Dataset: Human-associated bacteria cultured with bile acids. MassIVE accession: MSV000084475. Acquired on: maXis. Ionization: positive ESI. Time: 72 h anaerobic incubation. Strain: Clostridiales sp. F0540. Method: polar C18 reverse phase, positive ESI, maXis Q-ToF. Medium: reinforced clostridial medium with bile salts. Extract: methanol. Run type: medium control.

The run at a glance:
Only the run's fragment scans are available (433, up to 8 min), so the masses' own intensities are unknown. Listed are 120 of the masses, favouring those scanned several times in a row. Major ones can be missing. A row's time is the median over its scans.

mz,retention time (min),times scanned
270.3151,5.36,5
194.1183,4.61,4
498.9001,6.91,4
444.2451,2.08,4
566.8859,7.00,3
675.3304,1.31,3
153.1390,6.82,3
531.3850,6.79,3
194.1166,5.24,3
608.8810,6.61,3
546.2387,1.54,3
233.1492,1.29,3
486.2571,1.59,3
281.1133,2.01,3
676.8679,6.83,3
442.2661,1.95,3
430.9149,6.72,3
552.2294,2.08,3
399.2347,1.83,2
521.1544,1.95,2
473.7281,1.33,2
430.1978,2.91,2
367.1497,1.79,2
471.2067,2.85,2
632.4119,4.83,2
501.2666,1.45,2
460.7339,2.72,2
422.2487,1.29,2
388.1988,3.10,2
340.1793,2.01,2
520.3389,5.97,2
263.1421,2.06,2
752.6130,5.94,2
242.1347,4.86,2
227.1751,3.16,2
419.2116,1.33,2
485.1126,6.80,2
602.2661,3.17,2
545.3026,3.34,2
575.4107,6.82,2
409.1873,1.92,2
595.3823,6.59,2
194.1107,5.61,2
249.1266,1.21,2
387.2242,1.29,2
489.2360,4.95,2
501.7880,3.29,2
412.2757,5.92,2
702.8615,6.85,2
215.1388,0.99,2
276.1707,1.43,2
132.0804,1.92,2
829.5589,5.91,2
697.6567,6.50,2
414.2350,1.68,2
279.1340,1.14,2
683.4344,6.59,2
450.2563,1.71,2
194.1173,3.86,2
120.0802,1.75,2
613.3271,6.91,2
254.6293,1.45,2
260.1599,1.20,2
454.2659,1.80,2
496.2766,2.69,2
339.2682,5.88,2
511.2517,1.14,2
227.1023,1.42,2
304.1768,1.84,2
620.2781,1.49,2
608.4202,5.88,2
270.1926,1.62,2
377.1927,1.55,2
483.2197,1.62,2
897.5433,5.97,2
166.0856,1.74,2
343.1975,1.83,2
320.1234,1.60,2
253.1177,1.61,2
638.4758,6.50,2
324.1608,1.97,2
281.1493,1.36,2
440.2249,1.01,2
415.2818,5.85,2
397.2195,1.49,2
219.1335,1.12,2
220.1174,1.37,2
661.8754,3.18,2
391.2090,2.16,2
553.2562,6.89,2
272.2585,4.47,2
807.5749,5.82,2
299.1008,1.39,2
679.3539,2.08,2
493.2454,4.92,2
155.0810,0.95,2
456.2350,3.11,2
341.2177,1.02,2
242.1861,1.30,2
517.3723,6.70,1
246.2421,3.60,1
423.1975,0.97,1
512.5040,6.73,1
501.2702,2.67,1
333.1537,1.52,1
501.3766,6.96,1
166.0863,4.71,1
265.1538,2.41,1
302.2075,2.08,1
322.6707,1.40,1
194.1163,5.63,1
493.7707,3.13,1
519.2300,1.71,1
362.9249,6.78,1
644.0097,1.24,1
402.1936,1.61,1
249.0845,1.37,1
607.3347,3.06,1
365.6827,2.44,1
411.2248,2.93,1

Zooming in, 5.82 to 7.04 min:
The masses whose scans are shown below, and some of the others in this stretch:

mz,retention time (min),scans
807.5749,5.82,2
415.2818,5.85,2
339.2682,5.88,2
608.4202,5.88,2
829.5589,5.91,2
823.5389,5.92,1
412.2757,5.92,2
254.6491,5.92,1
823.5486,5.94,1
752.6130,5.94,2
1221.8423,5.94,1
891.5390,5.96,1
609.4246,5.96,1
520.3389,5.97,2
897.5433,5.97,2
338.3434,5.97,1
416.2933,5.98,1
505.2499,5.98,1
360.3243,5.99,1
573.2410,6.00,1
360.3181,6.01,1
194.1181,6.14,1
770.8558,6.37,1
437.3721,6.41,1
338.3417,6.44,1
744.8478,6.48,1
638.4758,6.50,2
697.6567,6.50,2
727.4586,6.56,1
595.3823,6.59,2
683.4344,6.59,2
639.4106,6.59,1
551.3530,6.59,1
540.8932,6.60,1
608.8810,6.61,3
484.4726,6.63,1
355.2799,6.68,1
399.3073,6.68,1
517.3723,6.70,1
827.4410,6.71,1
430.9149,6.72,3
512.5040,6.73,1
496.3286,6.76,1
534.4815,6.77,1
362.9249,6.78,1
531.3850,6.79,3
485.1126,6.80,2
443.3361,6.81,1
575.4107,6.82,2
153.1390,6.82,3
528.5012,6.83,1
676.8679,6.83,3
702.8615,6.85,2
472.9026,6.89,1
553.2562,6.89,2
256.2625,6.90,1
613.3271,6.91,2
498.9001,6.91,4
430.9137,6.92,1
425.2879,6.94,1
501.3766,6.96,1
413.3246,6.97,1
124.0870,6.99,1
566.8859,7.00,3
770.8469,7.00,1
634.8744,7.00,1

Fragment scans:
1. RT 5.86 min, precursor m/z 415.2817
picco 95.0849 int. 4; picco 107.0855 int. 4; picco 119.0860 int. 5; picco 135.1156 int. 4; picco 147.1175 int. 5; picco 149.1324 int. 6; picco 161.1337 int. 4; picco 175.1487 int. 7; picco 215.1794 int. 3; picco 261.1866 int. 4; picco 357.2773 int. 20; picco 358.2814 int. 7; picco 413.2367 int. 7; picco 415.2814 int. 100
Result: [M+Na]+ of C24H40O4; probably Deoxycholic acid, CC(CCC(=O)O)C1CCC2C3CCC4CC(O)CCC4(C)C3CC(O)C12C or a near isomer. Estimated probability 0.87. Class: Steroids and steroid derivatives.
Peak assignments: 95.0849 = C7H11+; 107.0855 = C8H11+; 119.0860 = C9H11+; 147.1175 = C11H15+; 149.1324 = C11H17+; 175.1487 = C13H19+; 215.1794 = C16H23+; 415.2814 = C24H40NaO4+ precursor
Ranked candidates for C24H40O4 [M+Na]+: Deoxycholic acid, CC(CCC(=O)O)C1CCC2C3CCC4CC(O)CCC4(C)C3CC(O)C12C: 0.34; CC(CCC(=O)O)C1CCC2C3CCC4CC(O)CCC4(C)C3C(O)CC12C: 0.08; CC(CCC(=O)O)C1CC(O)C2C3CCC4CC(O)CCC4(C)C3CCC12C: 0.04; Avideoxycholic acid, CC(CCC(=O)O)C1C(O)CC2C3CCC4CC(O)CCC4(C)C3CCC21C: 0.04; 1beta,3alpha-Dihydroxy-5beta-cholan-24-oic Acid, CC(CCC(=O)O)C1CCC2C3CCC4CC(O)CC(O)C4(C)C3CCC12C: 0.03; none of these: 0.47

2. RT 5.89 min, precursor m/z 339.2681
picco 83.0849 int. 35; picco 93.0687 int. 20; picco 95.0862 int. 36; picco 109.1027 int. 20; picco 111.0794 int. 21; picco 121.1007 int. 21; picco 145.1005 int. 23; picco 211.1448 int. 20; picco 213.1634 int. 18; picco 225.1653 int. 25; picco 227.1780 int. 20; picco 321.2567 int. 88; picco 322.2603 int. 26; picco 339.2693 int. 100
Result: Best ion formula, uncertain: C24H35O+. Estimated probability 0.83.
Peak assignments: 83.0849 = C6H11+; 95.0862 = C7H11+; 121.1007 = C9H13+; 145.1005 = C11H13+; 213.1634 = C16H21+; 227.1780 = C17H23+; 321.2567 = C24H33+; 339.2693 = C24H35O+ precursor

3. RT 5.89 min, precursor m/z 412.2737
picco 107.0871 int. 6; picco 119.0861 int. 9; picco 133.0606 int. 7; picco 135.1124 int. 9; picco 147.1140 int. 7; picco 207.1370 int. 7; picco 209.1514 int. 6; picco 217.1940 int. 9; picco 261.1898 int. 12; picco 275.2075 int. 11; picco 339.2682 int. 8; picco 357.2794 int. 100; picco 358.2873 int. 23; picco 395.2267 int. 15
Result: Small ions: 135.1124 C5H15N2O2+, 119.0861 C9H11+. No confident formula. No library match.

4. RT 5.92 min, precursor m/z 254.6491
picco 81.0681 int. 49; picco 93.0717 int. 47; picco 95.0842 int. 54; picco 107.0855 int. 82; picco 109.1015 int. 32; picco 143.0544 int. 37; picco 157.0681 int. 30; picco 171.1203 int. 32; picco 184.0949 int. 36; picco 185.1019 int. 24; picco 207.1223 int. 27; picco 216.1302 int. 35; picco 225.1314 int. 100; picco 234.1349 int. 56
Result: No confident formula. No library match.

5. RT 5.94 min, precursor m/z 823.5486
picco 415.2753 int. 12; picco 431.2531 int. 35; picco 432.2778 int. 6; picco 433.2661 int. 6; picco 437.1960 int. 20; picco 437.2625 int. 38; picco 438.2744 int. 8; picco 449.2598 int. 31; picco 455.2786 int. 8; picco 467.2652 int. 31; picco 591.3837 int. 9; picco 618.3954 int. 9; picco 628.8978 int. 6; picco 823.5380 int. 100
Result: Best ion formula, uncertain: C46H80O10P+.
Peak assignments: 431.2531 = C22H40O6P+; 432.2778 = C26H41O3P+•; 591.3837 = C34H56O6P+

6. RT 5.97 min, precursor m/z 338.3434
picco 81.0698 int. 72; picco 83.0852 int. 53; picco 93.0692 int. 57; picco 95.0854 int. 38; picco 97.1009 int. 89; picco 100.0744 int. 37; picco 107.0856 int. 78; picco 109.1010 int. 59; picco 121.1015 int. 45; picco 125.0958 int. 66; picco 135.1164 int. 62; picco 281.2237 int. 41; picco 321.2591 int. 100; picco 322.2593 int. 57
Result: Best ion formula, uncertain: C22H44NO+.

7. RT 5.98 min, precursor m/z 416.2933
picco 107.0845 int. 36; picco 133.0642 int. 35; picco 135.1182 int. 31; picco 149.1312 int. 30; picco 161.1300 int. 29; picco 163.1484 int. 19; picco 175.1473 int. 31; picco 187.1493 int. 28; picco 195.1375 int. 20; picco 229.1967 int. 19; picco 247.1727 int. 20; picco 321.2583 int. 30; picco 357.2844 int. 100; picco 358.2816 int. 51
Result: Small ions: 163.1484 C12H19+. No confident formula. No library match.

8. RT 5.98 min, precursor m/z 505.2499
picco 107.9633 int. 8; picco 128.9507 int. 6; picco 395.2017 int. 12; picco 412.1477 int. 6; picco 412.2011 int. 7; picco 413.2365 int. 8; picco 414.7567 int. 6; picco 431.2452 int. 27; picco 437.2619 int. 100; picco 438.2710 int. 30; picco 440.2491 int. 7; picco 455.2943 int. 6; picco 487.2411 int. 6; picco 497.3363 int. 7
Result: Best ion formula, uncertain: C25H37N4O5S+. This scan alone may not settle the call.

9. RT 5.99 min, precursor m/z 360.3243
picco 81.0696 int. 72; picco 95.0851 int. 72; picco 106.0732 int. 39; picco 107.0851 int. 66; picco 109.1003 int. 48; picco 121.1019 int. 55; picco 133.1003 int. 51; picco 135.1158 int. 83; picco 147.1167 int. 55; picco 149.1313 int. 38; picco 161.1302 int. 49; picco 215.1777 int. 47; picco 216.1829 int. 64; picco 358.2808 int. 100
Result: Best ion formula, uncertain: C24H42NO+. This scan alone may not settle the call.

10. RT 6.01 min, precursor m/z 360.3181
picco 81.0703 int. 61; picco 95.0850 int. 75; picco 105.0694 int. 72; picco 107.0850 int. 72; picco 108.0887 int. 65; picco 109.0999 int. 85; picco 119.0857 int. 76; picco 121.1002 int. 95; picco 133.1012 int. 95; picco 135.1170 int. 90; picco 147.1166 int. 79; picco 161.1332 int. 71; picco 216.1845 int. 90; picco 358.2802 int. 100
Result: Small ions: 147.1166 C11H15+, 135.1170 C10H15+, 133.1012 C10H13+, 119.0857 C9H11+, 107.0850 C8H11+, 105.0694 C8H9+, 95.0850 C7H11+, 81.0703 C6H9+. No confident formula. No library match.

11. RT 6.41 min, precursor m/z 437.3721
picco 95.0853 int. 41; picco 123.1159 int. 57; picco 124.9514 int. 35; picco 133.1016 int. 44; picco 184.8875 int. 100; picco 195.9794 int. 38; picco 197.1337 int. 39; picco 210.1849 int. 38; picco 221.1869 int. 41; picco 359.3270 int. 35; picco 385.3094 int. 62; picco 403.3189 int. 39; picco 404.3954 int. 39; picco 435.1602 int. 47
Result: Small ions: 133.1016 C10H13+, 95.0853 C7H11+. No confident formula. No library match.

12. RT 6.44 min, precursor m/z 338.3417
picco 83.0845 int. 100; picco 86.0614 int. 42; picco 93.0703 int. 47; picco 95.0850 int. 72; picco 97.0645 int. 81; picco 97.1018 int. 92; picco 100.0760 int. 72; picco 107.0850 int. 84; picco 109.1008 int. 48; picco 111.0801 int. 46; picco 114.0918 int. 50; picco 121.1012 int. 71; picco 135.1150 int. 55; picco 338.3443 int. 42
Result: A weak lead: FA 22:1 amide, C22H43NO, [M+H]+. Estimated probability 0.50.
Peak assignments: 93.0703 = C7H9+; 95.0850 = C7H11+; 97.0645 = C6H9O+; 97.1018 = C7H13+; 100.0760 = C5H10NO+; 107.0850 = C8H11+; 109.1008 = C8H13+; 111.0801 = C7H11O+; 114.0918 = C6H12NO+; 121.1012 = C9H13+; 338.3443 = C22H44NO+ precursor

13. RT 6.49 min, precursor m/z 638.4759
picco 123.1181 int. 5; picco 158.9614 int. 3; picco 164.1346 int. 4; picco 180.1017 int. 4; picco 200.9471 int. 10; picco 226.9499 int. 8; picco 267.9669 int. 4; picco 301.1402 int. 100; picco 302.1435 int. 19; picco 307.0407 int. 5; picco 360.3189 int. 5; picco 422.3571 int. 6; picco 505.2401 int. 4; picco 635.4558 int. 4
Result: Best ion formula, uncertain: C33H69NO8P+. Estimated probability 0.78. Class: Glycerophospholipids.
Peak assignments: 301.1402 = C11H26O7P+

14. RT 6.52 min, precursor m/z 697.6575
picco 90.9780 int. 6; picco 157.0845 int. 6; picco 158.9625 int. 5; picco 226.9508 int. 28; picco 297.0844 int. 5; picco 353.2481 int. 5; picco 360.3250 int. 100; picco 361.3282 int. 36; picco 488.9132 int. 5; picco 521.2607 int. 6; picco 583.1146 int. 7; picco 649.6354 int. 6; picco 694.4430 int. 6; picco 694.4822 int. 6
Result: Elutes with scan 12, and together they fit one molecule, C22H43NO, as [M+H]+ there and [2M+Na]+ here. The ion is then C44H86N2NaO2+.
Peak assignments: 649.6354 = C43H82N2Na+

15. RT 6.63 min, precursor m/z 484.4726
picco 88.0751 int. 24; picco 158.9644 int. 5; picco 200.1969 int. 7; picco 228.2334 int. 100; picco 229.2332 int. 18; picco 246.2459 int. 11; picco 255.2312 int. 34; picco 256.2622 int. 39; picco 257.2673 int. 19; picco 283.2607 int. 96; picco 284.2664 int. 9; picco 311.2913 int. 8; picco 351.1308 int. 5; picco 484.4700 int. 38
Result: Composition C30H62NO3+; not identified further. This scan alone may not settle the call. Estimated probability 0.94.
Peak assignments: 88.0751 = C4H10NO+; 228.2334 = C14H30NO+; 255.2312 = C16H31O2+; 256.2622 = C16H34NO+; 484.4700 = C30H62NO3+ precursor

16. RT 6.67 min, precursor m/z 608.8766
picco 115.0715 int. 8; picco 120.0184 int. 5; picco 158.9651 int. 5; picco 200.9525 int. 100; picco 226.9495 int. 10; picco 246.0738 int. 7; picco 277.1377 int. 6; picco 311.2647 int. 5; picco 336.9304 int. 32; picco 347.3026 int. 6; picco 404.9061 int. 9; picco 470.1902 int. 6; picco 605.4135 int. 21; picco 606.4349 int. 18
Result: Reads as inorganic or metal-containing ion. This scan alone may not settle the call. Estimated probability 0.77.

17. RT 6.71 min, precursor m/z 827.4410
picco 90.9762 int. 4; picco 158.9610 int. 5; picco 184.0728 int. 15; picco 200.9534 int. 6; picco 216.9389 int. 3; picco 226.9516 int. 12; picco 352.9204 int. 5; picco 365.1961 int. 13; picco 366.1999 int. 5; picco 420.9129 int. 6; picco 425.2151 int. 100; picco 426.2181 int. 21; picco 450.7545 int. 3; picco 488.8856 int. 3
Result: Best ion formula, uncertain: C40H68NaO16+. Estimated probability 0.63.
Peak assignments: 365.1961 = C20H29O6+

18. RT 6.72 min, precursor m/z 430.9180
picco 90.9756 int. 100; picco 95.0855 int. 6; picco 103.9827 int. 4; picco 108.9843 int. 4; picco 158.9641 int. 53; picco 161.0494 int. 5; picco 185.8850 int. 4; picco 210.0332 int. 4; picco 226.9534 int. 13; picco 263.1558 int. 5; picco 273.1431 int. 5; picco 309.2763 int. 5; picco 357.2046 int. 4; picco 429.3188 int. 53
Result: Reads as inorganic or metal-containing ion. Estimated probability 0.80.

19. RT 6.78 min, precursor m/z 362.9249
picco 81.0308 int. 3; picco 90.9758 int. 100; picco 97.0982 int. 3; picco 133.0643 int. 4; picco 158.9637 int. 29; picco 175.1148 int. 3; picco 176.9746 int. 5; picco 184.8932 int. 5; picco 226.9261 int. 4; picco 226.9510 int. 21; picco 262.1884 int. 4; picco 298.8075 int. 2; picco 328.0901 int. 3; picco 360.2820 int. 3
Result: Reads as salt cluster ion. Estimated probability 0.80.

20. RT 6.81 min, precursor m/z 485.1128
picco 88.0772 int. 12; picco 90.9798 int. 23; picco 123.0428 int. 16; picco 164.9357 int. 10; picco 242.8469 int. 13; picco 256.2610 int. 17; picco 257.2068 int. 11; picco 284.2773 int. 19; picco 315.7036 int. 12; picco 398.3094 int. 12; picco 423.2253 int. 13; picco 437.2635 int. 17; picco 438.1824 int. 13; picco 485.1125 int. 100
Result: Best ion formula, uncertain: C23H21F3N2NaO3S+. Another ion of the same compound would help confirm this.

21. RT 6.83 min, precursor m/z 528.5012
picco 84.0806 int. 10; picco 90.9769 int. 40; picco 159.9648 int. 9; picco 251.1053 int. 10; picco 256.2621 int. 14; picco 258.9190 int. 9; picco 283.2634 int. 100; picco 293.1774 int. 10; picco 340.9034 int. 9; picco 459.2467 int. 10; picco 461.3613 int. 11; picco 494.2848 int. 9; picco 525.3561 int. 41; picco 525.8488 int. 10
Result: Best ion formula, uncertain: C32H66NO4+. This scan alone may not settle the call. Estimated probability 0.76.
Peak assignments: 256.2621 = C16H34NO+; 283.2634 = C18H35O2+

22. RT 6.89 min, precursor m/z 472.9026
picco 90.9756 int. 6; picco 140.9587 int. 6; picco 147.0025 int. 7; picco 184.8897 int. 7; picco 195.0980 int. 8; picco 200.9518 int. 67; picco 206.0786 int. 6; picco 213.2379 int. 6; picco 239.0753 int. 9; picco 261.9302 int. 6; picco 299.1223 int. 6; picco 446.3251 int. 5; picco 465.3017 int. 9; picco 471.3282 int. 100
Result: Reads as inorganic or metal-containing ion. This scan alone may not settle the call. Estimated probability 0.69.

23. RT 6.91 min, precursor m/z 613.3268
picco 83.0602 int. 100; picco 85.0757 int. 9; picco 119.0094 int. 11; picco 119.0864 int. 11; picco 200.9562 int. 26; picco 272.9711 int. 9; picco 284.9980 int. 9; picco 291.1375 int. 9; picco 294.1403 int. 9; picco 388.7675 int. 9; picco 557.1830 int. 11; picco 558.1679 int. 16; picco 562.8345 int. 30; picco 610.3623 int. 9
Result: Best ion formula, uncertain: C34H37N12+. This scan alone may not settle the call. Estimated probability 0.76.
Peak assignments: 83.0602 = C4H7N2+; 85.0757 = C4H9N2+; 119.0864 = C9H11+

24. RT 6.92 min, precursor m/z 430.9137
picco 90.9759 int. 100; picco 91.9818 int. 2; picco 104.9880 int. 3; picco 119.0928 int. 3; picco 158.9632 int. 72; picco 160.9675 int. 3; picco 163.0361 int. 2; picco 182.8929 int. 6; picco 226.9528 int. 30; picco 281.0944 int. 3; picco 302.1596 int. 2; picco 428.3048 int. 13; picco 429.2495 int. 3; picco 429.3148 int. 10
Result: Reads as salt cluster ion. Estimated probability 0.84.

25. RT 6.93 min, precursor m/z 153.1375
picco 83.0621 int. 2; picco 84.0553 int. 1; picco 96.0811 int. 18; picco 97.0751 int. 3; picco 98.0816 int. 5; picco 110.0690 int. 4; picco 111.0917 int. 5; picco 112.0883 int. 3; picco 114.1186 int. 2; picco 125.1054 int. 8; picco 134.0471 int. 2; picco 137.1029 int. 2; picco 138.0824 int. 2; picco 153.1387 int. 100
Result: Neutral losses: C2H4 to 125.1054, C4H8 to 97.0751. Small ions: 111.0917 C6H11N2+, 96.0811 C6H10N+. No confident formula. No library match.

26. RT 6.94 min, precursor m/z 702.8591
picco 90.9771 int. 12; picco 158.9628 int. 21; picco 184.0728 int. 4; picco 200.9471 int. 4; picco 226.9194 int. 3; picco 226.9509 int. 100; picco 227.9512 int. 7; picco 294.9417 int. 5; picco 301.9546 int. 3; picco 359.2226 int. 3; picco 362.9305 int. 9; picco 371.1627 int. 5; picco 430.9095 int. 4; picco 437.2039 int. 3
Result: Reads as salt cluster ion. This scan alone may not settle the call. Estimated probability 0.80.

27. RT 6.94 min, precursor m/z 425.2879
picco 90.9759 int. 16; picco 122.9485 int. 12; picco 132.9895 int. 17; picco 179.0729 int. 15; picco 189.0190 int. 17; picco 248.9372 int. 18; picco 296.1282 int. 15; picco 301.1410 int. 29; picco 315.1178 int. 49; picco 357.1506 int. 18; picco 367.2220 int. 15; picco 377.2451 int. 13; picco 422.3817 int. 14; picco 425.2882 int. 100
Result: Best ion formula, uncertain: C22H42NaO6+. This scan alone may not settle the call. Much of the strong signal is not assigned to this ion.

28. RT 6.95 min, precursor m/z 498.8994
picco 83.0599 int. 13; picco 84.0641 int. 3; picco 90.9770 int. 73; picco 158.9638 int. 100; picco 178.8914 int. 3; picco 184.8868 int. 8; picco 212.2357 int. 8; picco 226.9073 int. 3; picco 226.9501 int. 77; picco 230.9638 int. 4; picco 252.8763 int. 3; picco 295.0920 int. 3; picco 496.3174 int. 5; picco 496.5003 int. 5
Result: Reads as salt cluster ion. Estimated probability 0.80.

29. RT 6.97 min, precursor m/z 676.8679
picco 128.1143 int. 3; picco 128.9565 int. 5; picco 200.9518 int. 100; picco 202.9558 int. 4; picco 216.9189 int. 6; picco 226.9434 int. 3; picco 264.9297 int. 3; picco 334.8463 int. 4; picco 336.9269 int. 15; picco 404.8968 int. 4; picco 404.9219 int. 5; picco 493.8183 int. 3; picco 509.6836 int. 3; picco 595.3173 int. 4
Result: Reads as inorganic or metal-containing ion. Estimated probability 0.65.

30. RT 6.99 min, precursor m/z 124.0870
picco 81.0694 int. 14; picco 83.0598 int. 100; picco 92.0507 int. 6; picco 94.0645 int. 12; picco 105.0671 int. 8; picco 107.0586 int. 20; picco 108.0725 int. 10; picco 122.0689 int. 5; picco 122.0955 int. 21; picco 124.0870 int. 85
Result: Composition C6H10N3+; not identified further. This scan alone may not settle the call. Estimated probability 0.98.
Peak assignments: 83.0598 = C4H7N2+; 124.0870 = C6H10N3+ precursor

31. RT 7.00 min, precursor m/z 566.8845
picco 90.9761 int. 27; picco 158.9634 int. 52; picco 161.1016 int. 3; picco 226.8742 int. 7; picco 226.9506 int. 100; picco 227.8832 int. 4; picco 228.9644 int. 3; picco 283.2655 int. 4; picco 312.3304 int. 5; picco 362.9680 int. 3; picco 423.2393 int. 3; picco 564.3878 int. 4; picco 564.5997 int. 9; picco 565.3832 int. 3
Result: Reads as salt cluster ion. Estimated probability 0.80.

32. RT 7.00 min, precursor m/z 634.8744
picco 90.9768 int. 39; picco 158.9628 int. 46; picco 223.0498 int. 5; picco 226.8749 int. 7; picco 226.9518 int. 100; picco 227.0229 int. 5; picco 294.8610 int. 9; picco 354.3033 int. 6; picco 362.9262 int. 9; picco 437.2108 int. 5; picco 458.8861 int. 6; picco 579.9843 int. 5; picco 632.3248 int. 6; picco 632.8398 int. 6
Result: Reads as salt cluster ion. Estimated probability 0.80.

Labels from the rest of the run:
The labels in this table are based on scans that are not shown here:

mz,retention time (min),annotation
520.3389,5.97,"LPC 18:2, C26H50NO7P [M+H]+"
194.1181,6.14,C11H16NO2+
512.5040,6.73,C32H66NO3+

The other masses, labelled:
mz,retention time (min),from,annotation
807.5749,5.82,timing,probably [2M+Na]+ of the molecule that gives 415.2818 (likely Deoxycholic acid or an isomer)
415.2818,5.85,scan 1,"likely Deoxycholic acid or an isomer, C24H40O4 [M+Na]+"
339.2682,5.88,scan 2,tentatively C24H35O+
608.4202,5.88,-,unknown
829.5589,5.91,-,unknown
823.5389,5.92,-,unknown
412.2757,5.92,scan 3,unknown
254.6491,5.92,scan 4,unknown
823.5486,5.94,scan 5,tentatively C46H80O10P+
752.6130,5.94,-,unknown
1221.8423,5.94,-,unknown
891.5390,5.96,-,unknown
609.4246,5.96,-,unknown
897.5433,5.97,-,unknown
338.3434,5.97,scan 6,tentatively C22H44NO+
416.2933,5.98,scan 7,unknown
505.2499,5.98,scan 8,tentatively C25H37N4O5S+
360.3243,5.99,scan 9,tentatively C24H42NO+
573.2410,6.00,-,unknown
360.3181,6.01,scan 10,unknown
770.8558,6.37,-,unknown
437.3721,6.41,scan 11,unknown
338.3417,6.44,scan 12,"tentatively FA 22:1 amide, C22H43NO [M+H]+, usually a lab contaminant"
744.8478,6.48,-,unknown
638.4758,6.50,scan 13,tentatively C33H69NO8P+
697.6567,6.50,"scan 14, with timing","probably [2M+Na]+ of the molecule that gives 338.3417 (tentatively FA 22:1 amide), usually a lab contaminant"
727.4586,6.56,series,"likely an ethoxylated polymer, one of a series 44.026 Da apart in neutral mass"
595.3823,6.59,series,"likely an ethoxylated polymer, one of a series 44.026 Da apart in neutral mass"
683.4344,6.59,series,"likely an ethoxylated polymer, one of a series 44.026 Da apart in neutral mass"
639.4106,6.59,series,"likely an ethoxylated polymer, one of a series 44.026 Da apart in neutral mass"
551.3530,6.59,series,"likely an ethoxylated polymer, one of a series 44.026 Da apart in neutral mass"
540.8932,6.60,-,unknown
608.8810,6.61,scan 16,probably an inorganic or metal-containing ion
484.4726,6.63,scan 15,probably C30H62NO3+
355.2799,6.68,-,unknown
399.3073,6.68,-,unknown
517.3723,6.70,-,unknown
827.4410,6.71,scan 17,tentatively C40H68NaO16+
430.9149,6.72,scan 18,probably an inorganic or metal-containing ion
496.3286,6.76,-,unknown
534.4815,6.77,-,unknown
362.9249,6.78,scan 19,probably a salt cluster ion
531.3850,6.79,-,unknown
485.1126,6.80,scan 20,tentatively C23H21F3N2NaO3S+
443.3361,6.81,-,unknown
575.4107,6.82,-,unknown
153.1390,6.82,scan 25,unknown
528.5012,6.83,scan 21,tentatively C32H66NO4+
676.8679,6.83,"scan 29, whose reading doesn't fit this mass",unknown
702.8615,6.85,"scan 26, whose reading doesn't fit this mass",unknown
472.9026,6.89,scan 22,probably an inorganic or metal-containing ion
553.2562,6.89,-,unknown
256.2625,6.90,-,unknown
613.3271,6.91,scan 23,tentatively C34H37N12+
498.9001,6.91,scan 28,probably a salt cluster ion
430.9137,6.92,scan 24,probably a salt cluster ion
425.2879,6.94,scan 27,tentatively C22H42NaO6+ (the spectrum may be mixed)
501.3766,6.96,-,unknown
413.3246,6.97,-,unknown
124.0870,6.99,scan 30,probably C6H10N3+
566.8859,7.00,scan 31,probably a salt cluster ion
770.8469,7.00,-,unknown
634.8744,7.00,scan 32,probably a salt cluster ion

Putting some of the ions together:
- At 5.85 min, 2 masses probably come from one molecule, likely Deoxycholic acid or an isomer (C24H40O4): 415.2818 [M+Na]+ and 807.5749 [2M+Na]+.
- At 6.44 min, 2 masses probably come from one molecule, tentatively FA 22:1 amide (C22H43NO), usually a lab contaminant: 338.3417 [M+H]+ and 697.6567 [2M+Na]+.